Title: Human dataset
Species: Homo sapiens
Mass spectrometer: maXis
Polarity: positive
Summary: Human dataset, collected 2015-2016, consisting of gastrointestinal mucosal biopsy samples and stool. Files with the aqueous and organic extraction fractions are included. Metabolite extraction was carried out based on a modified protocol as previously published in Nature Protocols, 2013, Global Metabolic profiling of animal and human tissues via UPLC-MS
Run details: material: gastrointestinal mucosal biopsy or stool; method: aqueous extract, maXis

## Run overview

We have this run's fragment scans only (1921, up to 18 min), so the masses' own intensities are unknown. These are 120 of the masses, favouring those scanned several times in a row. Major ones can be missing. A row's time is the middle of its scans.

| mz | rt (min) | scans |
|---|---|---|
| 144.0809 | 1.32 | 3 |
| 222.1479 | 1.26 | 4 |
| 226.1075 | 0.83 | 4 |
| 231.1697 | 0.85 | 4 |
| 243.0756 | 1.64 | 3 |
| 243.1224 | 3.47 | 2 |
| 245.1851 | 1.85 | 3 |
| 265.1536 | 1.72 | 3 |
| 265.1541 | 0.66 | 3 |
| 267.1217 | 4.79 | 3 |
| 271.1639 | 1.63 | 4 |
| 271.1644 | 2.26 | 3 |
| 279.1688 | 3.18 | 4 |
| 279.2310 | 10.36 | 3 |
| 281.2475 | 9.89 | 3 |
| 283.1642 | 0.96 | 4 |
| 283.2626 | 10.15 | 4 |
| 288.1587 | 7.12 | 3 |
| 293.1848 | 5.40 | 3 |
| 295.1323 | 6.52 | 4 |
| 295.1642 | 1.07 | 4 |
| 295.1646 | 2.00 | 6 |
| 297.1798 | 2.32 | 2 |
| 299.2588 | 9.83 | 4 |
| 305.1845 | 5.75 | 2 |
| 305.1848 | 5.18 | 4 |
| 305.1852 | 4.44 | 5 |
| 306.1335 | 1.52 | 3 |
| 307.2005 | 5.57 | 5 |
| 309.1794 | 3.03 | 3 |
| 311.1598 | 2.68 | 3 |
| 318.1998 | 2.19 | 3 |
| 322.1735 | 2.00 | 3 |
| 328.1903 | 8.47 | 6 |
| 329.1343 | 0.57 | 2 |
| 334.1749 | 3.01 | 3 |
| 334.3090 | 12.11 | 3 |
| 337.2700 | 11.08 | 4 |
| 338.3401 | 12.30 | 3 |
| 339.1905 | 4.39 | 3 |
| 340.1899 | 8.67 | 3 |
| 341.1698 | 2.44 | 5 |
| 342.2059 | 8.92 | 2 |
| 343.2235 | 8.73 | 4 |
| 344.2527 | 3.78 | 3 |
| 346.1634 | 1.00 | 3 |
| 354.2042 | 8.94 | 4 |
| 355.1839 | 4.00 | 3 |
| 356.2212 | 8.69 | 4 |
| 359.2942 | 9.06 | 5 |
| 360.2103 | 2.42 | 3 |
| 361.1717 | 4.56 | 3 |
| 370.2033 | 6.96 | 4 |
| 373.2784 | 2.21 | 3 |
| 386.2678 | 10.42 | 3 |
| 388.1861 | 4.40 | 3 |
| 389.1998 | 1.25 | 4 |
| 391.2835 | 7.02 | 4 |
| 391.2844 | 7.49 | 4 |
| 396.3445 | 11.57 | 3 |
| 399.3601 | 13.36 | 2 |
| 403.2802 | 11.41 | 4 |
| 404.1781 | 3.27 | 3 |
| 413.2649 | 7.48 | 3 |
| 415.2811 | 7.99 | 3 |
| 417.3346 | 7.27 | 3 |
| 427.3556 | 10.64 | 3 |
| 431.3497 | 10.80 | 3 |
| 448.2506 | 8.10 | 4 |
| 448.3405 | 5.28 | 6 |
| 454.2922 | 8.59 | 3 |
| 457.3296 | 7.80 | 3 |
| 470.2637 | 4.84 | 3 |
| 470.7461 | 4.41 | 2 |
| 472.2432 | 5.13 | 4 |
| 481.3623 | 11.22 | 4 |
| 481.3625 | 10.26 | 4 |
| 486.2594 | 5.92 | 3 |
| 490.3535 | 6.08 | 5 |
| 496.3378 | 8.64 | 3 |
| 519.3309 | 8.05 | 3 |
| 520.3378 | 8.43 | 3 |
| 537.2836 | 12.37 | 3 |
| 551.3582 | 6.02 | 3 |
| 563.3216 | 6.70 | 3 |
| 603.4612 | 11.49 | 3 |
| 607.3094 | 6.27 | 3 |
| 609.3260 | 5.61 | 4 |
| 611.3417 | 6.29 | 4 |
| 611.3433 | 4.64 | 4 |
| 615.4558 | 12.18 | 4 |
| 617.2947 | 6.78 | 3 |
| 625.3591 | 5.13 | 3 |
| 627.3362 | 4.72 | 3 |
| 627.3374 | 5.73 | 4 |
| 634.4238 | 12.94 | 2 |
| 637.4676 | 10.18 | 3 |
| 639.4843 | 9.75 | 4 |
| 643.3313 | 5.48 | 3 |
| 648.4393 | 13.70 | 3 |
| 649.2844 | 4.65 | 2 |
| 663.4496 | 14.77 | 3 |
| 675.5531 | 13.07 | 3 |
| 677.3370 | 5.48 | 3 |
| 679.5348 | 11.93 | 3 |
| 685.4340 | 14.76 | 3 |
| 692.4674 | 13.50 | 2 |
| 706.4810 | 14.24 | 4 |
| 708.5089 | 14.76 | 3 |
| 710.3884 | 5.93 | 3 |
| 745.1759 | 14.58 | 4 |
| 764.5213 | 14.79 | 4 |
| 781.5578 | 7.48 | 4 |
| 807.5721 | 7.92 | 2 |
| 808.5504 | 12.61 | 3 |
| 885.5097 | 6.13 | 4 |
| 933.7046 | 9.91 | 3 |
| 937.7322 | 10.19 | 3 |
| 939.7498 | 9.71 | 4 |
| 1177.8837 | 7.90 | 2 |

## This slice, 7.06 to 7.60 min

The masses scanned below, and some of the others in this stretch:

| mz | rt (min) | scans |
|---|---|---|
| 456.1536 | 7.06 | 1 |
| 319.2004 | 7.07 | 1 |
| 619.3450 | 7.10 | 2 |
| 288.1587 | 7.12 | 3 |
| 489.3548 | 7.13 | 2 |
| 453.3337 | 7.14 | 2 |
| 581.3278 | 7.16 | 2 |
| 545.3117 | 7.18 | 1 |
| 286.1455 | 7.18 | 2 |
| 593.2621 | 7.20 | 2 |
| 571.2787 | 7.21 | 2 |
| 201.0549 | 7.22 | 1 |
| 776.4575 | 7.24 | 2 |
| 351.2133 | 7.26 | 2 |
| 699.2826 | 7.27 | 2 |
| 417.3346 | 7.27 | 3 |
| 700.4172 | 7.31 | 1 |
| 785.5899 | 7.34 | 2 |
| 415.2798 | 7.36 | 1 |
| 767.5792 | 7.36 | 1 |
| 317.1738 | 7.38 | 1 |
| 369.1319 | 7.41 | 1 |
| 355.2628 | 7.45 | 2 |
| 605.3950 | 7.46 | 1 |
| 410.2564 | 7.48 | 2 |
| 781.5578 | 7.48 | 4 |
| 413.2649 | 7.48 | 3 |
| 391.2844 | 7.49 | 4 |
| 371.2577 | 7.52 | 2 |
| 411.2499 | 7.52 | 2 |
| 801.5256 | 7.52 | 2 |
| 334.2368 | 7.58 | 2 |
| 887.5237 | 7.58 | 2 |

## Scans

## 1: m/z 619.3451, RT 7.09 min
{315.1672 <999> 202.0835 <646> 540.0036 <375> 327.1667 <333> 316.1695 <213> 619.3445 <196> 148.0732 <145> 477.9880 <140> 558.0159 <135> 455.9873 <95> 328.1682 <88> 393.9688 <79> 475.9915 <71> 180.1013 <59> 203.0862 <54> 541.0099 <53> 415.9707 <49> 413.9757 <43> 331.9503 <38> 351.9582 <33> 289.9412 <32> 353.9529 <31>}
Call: [M+Na]+ of C33H48N4O6, probably Stercobilinogen, CCC1C(=O)NC(Cc2[nH]c(Cc3[nH]c(CC4NC(=O)C(C)C4CC)c(C)c3CCC(=O)O)c(CCC(=O)O)c2C)C1C.
Assigned peaks: 148.0732 = C7H11NNaO+ | 180.1013 = C10H14NO2+ | 202.0835 = C10H13NNaO2+ | 619.3445 = precursor
Ranked candidates for C33H48N4O6 [M+Na]+: 0.71 Stercobilinogen, CCC1C(=O)NC(Cc2[nH]c(Cc3[nH]c(CC4NC(=O)C(C)C4CC)c(C)c3CCC(=O)O)c(CCC(=O)O)c2C)C1C | 0.29 none of these

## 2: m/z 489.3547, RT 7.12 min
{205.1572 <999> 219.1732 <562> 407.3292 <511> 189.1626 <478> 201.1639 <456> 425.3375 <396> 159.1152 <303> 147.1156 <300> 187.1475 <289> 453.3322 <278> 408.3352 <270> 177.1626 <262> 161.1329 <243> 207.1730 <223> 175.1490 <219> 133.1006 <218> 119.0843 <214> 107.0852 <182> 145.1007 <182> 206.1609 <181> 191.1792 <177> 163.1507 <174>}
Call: The ion is C30H49O5+. Likely class: Prenol lipids.
Assigned peaks: 107.0852 = C8H11+ | 133.1006 = C10H13+ | 145.1007 = C11H13+ | 161.1329 = C12H17+ | 175.1490 = C13H19+ | 187.1475 = C14H19+ | 189.1626 = C14H21+ | 191.1792 = C14H23+ | 201.1639 = C15H21+ | 207.1730 = C14H23O+ | 219.1732 = C15H23O+ | 407.3292 = C29H43O+

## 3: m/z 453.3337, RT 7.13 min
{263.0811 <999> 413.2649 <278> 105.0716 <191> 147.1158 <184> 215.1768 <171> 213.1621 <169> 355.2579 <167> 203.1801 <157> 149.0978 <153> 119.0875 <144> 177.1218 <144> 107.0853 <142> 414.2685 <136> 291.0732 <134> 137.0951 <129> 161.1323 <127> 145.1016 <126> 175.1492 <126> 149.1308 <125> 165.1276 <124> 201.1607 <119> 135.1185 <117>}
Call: Best ion formula, uncertain: C30H45O3+. A better scan would help confirm this. Some main peaks are unassigned, so the spectrum may be mixed.

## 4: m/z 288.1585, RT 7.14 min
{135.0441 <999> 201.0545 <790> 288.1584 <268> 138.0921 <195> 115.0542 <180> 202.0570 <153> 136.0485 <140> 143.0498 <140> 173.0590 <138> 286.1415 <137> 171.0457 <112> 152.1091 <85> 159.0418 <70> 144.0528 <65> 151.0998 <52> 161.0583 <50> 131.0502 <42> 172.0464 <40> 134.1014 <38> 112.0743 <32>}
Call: Ion C17H22NO3+, likely [M+H]+ of C17H21NO3; structure open. Likely class: Benzodioxoles.
Assigned peaks: 115.0542 = C9H7+ | 135.0441 = C8H7O2+ | 138.0921 = C8H12NO+ | 143.0498 = C10H7O+ | 173.0590 = C11H9O2+ | 201.0545 = C12H9O3+ (loss of C5H13N) | 288.1584 = precursor

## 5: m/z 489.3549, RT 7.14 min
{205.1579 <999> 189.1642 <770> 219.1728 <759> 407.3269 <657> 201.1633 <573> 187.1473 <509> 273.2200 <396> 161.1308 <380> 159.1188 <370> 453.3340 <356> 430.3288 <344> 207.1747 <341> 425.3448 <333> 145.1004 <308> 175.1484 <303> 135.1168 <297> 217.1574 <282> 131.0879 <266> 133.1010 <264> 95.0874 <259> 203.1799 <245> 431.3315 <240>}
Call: Likely euscaphic acid, CC1CCC2(C(=O)O)CCC3(C)C(=CCC4C5(C)CC(O)C(O)C(C)(C)C5CCC43C)C2C1(C)O or a close isomer (C30H48O5, [M+H]+).
Assigned peaks: 133.1010 = C10H13+ | 135.1168 = C10H15+ | 145.1004 = C11H13+ | 175.1484 = C13H19+ | 187.1473 = C14H19+ | 189.1642 = C14H21+ | 201.1633 = C15H21+ | 203.1799 = C15H23+ | 205.1579 = C14H21O+ | 207.1747 = C14H23O+ | 217.1574 = C15H21O+ | 273.2200 = C19H29O+ | 453.3340 = C30H45O3+ (loss of 2 H2O)
Ranked candidates for C30H48O5 [M+H]+: 0.35 euscaphic acid, CC1CCC2(C(=O)O)CCC3(C)C(=CCC4C5(C)CC(O)C(O)C(C)(C)C5CCC43C)C2C1(C)O | 0.07 arjunic acid, CC1(C)CCC2(C(=O)O)CCC3(C)C(=CCC4C5(C)CC(O)C(O)C(C)(C)C5CCC43C)C2C1O | 0.04 CC(C(=O)O)C1(O)CCC2C3=CCC4C5(C)CC(O)C(O)C(C)(C)C5CCC4(C)C3(C)CCC21C | 0.04 CC1(C)CCC2(C(=O)O)CCC3(C)C(=CCC4C5(C)CC(O)C(O)C(C)(C)C5CCC43C)C2(O)C1 | 0.50 none of these

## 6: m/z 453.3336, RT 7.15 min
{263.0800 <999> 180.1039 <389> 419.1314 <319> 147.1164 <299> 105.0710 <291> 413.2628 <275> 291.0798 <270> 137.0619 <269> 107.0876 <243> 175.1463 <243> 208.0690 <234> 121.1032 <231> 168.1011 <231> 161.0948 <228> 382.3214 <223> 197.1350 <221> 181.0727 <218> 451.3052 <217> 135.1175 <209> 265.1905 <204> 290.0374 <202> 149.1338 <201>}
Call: Elutes with scan 5, and the two masses fit one molecule, C30H48O5, as [M+H]+ there and [M+H-2H2O]+ here. So this ion is probably C30H45O3+.

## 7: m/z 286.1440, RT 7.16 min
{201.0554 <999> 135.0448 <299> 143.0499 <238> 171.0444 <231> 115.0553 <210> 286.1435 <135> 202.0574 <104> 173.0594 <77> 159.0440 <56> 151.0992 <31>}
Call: Piperine, C17H19NO3, [M+H]+, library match (level 2). SMILES O=C(C=CC=Cc1ccc2c(c1)OCO2)N1CCCCC1.
Assigned peaks: 135.0448 = C8H7O2+ | 143.0499 = C10H7O+ | 159.0440 = C10H7O2+ | 171.0444 = C11H7O2+ | 173.0594 = C11H9O2+ (piece *C=CC=Cc1ccc2c(c1)OCO2) | 201.0554 = C12H9O3+ (piece *C(=O)C=CC=Cc1ccc2c(c1)OCO2) | 286.1435 = precursor

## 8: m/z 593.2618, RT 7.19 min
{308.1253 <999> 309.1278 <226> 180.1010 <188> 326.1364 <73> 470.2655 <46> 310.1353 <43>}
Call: Comes out with scan 7, and together they fit one molecule, C17H19NO3, as [M+H]+ there and [2M+Na]+ here. The ion is then C34H38N2NaO6+.
Assigned peaks: 180.1010 = C10H14NO2+ | 308.1253 = C17H19NNaO3+ | 326.1364 = C17H21NNaO4+

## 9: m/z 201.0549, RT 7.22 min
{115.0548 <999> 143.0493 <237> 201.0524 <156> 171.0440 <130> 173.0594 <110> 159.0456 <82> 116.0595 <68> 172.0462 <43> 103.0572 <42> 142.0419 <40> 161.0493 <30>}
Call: The ion is C12H9O3+. A better scan would help confirm this.
Assigned peaks: 115.0548 = C9H7+ (loss of C3H2O3) | 143.0493 = C10H7O+ (loss of C2H2O2) | 171.0440 = C11H7O2+ (loss of CH2O) | 173.0594 = C11H9O2+ (loss of CO) | 201.0524 = precursor

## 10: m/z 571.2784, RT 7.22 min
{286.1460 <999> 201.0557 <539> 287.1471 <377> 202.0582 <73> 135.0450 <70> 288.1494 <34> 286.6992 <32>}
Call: The ion is C34H39N2O6+. Likely class: Benzodioxoles.
Assigned peaks: 135.0450 = C8H7O2+ | 201.0557 = C12H9O3+ | 286.1460 = C20H18N2+•

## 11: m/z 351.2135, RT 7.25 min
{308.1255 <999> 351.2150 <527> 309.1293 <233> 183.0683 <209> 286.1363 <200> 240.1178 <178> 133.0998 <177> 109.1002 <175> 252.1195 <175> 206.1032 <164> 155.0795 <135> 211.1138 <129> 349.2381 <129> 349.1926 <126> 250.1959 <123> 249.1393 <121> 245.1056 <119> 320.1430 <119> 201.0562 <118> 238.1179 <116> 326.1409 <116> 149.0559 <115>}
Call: By mass alone: 109.1002 C8H13+.

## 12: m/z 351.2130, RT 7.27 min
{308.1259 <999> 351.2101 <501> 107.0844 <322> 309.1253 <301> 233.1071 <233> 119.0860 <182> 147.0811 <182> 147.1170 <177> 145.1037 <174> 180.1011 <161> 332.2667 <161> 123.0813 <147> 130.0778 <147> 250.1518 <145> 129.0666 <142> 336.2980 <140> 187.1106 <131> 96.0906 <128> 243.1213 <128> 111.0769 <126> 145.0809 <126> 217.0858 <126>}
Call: By mass alone: 147.1170 C11H15+, 123.0813 C8H11O+, 119.0860 C9H11+.

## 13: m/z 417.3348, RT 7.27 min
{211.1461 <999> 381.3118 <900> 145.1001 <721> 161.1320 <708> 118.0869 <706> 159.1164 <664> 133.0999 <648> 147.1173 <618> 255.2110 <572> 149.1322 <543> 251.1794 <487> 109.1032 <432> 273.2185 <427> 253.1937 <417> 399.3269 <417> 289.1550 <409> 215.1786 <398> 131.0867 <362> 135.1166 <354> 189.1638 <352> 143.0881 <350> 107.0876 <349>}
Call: The ion is C27H45O3+. A better scan would help confirm this.

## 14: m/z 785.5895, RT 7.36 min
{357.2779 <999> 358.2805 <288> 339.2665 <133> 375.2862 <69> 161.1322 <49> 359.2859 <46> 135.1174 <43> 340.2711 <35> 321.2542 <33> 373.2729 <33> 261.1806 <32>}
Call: The ion is C48H81O8+. Likely class: Steroids and steroid derivatives.
Assigned peaks: 135.1174 = C10H15+ | 161.1322 = C12H17+ | 339.2665 = C24H35O+ | 357.2779 = C24H37O2+

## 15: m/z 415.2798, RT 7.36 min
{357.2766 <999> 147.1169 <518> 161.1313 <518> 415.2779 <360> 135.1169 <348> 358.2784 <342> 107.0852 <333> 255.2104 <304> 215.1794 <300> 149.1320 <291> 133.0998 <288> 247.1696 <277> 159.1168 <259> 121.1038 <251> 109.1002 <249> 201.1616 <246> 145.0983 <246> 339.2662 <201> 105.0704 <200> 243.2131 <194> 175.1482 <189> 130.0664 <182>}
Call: The ion is C24H40NaO4+.
Assigned peaks: 105.0704 = C8H9+ | 107.0852 = C8H11+ | 109.1002 = C8H13+ | 135.1169 = C10H15+ | 147.1169 = C11H15+ | 149.1320 = C11H17+ | 159.1168 = C12H15+ | 175.1482 = C13H19+ | 215.1794 = C16H23+ | 247.1696 = C16H23O2+ | 255.2104 = C19H27+ | 415.2779 = precursor

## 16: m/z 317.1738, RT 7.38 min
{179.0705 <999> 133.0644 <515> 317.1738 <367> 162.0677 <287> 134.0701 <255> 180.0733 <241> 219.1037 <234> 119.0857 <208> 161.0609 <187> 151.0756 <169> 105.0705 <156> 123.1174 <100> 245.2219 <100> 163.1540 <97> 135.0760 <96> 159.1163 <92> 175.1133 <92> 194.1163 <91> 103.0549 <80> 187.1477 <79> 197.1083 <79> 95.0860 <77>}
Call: The ion is C19H25O4+.
Assigned peaks: 95.0860 = C7H11+ | 103.0549 = C8H7+ | 105.0705 = C8H9+ | 119.0857 = C9H11+ | 123.1174 = C9H15+ | 133.0644 = C9H9O+ | 151.0756 = C9H11O2+ | 159.1163 = C12H15+ | 162.0677 = C10H10O2+• | 179.0705 = C10H11O3+ | 187.1477 = C14H19+ | 317.1738 = precursor

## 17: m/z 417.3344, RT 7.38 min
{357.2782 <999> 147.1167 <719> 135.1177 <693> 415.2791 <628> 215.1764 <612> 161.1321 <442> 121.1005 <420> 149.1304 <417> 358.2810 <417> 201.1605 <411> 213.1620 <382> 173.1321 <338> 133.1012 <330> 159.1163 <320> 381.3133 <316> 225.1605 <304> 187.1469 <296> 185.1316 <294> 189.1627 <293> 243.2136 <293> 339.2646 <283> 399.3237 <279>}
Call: The ion is C27H45O3+. Likely class: Steroids and steroid derivatives.
Assigned peaks: 121.1005 = C9H13+ | 133.1012 = C10H13+ | 135.1177 = C10H15+ | 147.1167 = C11H15+ | 159.1163 = C12H15+ | 161.1321 = C12H17+ | 173.1321 = C13H17+ | 185.1316 = C14H17+ | 189.1627 = C14H21+ | 357.2782 = C24H37O2+ (loss of C3H8O) | 381.3133 = C27H41O+ (loss of 2 H2O) | 399.3237 = C27H43O2+ (loss of H2O)

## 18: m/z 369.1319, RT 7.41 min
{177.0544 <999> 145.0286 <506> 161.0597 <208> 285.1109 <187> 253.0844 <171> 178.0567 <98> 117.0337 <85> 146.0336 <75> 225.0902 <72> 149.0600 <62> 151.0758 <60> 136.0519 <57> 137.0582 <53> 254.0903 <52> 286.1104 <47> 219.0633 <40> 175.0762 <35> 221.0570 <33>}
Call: Neutral formula C21H20O6 ([M+H]+); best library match curcumin, SMILES COc1cc(C=CC(=O)CC(=O)C=Cc2ccc(O)c(OC)c2)ccc1O. Ambiguous: COc1cc(C=CC(=O)C=C(O)C=Cc2ccc(O)c(OC)c2)ccc1O fits too.
Assigned peaks: 117.0337 = C8H5O+ | 145.0286 = C9H5O2+ | 149.0600 = C9H9O2+ | 151.0758 = C9H11O2+ | 161.0597 = C10H9O2+ | 175.0762 = C11H11O2+ | 177.0544 = C10H9O3+ | 225.0902 = C15H13O2+ | 253.0844 = C16H13O3+ | 285.1109 = C17H17O4+ (loss of C4H4O2)

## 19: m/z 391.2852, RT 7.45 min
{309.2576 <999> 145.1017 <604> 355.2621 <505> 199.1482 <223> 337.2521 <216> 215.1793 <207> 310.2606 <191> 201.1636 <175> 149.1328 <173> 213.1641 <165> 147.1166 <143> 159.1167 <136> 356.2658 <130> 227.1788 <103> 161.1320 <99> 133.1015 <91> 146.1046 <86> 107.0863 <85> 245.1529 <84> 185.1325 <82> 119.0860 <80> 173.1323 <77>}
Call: 12-Ketolithocholic acid, C24H38O4, [M+H]+, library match (level 2). SMILES CC(CCC(=O)O)C1CCC2C3CCC4CC(O)CCC4(C)C3CC(=O)C12C.
Assigned peaks: 107.0863 = C8H11+ | 119.0860 = C9H11+ | 133.1015 = C10H13+ | 145.1017 = C11H13+ | 147.1166 = C11H15+ | 149.1328 = C11H17+ | 159.1167 = C12H15+ | 161.1320 = C12H17+ | 173.1323 = C13H17+ | 185.1325 = C14H17+ | 199.1482 = C15H19+ | 201.1636 = C15H21+ | 213.1641 = C16H21+ | 215.1793 = C16H23+ | 227.1788 = C17H23+ | 245.1529 = C16H21O2+ | 309.2576 = C23H33+ | 337.2521 = C24H33O+ (loss of 3 H2O) | 355.2621 = C24H35O2+ (loss of 2 H2O)

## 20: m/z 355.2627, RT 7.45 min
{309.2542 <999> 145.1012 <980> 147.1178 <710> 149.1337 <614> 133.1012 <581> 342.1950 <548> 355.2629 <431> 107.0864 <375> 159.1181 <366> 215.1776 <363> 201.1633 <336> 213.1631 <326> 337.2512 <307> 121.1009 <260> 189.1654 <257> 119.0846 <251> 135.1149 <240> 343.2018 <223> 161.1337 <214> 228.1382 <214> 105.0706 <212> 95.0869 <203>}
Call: Elutes with scan 19, and the two masses fit one molecule, C24H38O4, as [M+H]+ there and [M+H-2H2O]+ here. The ion is then C24H35O2+.

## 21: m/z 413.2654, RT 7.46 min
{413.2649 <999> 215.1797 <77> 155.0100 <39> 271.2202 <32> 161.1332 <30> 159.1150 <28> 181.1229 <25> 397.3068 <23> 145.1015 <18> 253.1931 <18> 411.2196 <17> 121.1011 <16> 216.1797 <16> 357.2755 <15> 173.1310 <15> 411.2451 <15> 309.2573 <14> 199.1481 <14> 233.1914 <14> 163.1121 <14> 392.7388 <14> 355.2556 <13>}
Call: Appears at about the same time as scan 19, and together they fit one molecule, C24H38O4, as [M+H]+ there and [M+Na]+ here. That would make the ion C24H38NaO4+.
Assigned peaks: 121.1011 = C9H13+ | 145.1015 = C11H13+ | 161.1332 = C12H17+ | 163.1121 = C11H15O+ | 181.1229 = C11H17O2+ | 199.1481 = C15H19+ | 215.1797 = C16H23+ | 309.2573 = C23H33+ | 357.2755 = C22H38NaO2+ (loss of C2O2) | 413.2649 = precursor
Ranked candidates for C24H38O4 [M+Na]+: 0.15 Apocholic acid, CC(CCC(=O)O)C1CCC2=C3CCC4CC(O)CCC4(C)C3CC(O)C21C | 0.07 3alpha,12beta-Dihydroxy-5beta-chol-9(11)-en-24-oic Acid, CC(CCC(=O)O)C1CCC2C3CCC4CC(O)CCC4(C)C3=CC(O)C12C | 0.04 3beta,12alpha-Dihydroxychol-5-en-24-oic Acid, CC(CCC(=O)O)C1CCC2C3CC=C4CC(O)CCC4(C)C3CC(O)C12C | 0.74 none of these

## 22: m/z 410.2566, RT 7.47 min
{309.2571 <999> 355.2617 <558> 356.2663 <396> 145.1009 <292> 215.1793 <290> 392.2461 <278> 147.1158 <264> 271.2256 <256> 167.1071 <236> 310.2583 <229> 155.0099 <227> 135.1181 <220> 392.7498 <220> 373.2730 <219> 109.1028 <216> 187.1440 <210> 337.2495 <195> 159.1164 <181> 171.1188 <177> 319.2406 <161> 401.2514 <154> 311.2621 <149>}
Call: Precursor loses H2O to 392.2461. By mass alone: 159.1164 C12H15+, 147.1158 C11H15+, 145.1009 C11H13+.

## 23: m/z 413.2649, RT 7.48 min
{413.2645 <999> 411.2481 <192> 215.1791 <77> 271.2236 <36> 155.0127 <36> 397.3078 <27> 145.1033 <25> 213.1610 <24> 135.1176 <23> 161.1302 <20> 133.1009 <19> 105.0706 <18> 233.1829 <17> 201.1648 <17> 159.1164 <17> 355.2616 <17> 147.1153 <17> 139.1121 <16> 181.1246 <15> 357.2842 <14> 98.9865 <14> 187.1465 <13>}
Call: Elutes with scan 19, and the two masses fit one molecule, C24H38O4, as [M+H]+ there and [M+Na]+ here. The ion is then C24H38NaO4+.

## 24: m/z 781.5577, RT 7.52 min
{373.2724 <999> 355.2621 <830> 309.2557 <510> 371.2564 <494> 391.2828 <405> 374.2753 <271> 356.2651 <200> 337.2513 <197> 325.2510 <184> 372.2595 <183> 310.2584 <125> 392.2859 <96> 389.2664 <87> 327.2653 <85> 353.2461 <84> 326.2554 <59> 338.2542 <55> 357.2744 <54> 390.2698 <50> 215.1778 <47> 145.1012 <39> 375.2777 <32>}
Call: Comes out with scan 19, and together they fit one molecule, C24H38O4, as [M+H]+ there and [2M+H]+ here. That would make the ion C48H77O8+.
Assigned peaks: 325.2510 = C23H33O+ | 337.2513 = C24H33O+ | 353.2461 = C24H33O2+ | 355.2621 = C24H35O2+ | 371.2564 = C24H35O3+ | 373.2724 = C24H37O3+ | 389.2664 = C24H37O4+ | 391.2828 = C24H39O4+

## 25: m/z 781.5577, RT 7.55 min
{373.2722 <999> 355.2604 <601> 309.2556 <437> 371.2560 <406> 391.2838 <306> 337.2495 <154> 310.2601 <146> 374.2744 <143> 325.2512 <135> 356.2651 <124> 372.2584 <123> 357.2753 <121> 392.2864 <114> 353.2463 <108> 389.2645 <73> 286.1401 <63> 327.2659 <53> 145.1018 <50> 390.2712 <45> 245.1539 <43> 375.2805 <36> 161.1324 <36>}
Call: Elutes with scan 19, and together they fit one molecule, C24H38O4, as [M+H]+ there and [2M+H]+ here. The ion is then C48H77O8+.

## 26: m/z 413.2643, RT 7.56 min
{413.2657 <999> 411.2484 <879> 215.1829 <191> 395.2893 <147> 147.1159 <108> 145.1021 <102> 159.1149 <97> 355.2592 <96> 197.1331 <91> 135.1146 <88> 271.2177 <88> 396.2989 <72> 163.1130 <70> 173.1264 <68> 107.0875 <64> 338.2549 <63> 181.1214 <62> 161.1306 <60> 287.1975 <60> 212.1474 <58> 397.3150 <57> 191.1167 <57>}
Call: Elutes with scan 19, and the two masses fit one molecule, C24H38O4, as [M+H]+ there and [M+Na]+ here. The ion is then C24H38NaO4+.

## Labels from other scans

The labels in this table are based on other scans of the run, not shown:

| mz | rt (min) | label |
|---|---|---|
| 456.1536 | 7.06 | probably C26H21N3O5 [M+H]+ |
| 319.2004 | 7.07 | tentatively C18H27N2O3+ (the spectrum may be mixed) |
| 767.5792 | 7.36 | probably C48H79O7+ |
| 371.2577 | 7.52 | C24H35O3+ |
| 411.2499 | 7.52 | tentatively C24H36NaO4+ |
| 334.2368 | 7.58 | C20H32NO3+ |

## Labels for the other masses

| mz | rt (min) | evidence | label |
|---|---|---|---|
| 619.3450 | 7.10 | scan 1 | likely Stercobilinogen, C33H48N4O6 [M+Na]+ |
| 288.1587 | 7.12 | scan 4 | probably C17H21NO3 [M+H]+ |
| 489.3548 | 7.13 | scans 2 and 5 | likely euscaphic acid or an isomer, C30H48O5 [M+H]+ |
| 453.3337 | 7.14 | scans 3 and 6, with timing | probably [M+H-2H2O]+ of the molecule that gives 489.3548 (likely euscaphic acid or an isomer) |
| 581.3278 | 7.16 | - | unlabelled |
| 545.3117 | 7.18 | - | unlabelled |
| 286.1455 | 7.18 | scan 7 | putatively Piperine, C17H19NO3 [M+H]+ |
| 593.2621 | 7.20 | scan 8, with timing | probably [2M+Na]+ of the molecule that gives 286.1455 (putatively Piperine) |
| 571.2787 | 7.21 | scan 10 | C34H39N2O6+ |
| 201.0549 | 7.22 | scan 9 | probably C12H9O3+ |
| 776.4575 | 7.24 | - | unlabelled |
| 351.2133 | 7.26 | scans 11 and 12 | unlabelled |
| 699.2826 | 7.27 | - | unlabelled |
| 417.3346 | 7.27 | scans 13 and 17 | probably C27H45O3+ |
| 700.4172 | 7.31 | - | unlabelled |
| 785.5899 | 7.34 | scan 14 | C48H81O8+ |
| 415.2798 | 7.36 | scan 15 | C24H40NaO4+ |
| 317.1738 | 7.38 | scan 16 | C19H25O4+ |
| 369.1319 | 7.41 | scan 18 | putatively curcumin or an isomer, C21H20O6 [M+H]+ |
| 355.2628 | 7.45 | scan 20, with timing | probably [M+H-2H2O]+ of the molecule that gives 391.2844 (putatively 12-Ketolithocholic acid) |
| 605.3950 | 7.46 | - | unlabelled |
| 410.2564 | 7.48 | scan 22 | unlabelled |
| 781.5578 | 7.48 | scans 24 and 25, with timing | probably [2M+H]+ of the molecule that gives 391.2844 (putatively 12-Ketolithocholic acid) |
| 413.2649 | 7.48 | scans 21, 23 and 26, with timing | probably [M+Na]+ of the molecule that gives 391.2844 (putatively 12-Ketolithocholic acid) |
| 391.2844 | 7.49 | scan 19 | putatively 12-Ketolithocholic acid, C24H38O4 [M+H]+ |
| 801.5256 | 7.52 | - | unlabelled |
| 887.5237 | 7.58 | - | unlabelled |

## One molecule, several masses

- At 7.13 min, 2 masses probably come from one molecule, likely euscaphic acid or an isomer (C30H48O5): 489.3548 [M+H]+ and 453.3337 [M+H-2H2O]+.
- At 7.18 min, 2 masses probably come from one molecule, putatively Piperine (C17H19NO3): 286.1455 [M+H]+ and 593.2621 [2M+Na]+.
- At 7.49 min, 4 masses probably come from one molecule, putatively 12-Ketolithocholic acid (C24H38O4): 391.2844 [M+H]+, 413.2649 [M+Na]+, 355.2628 [M+H-2H2O]+ and 781.5578 [2M+H]+.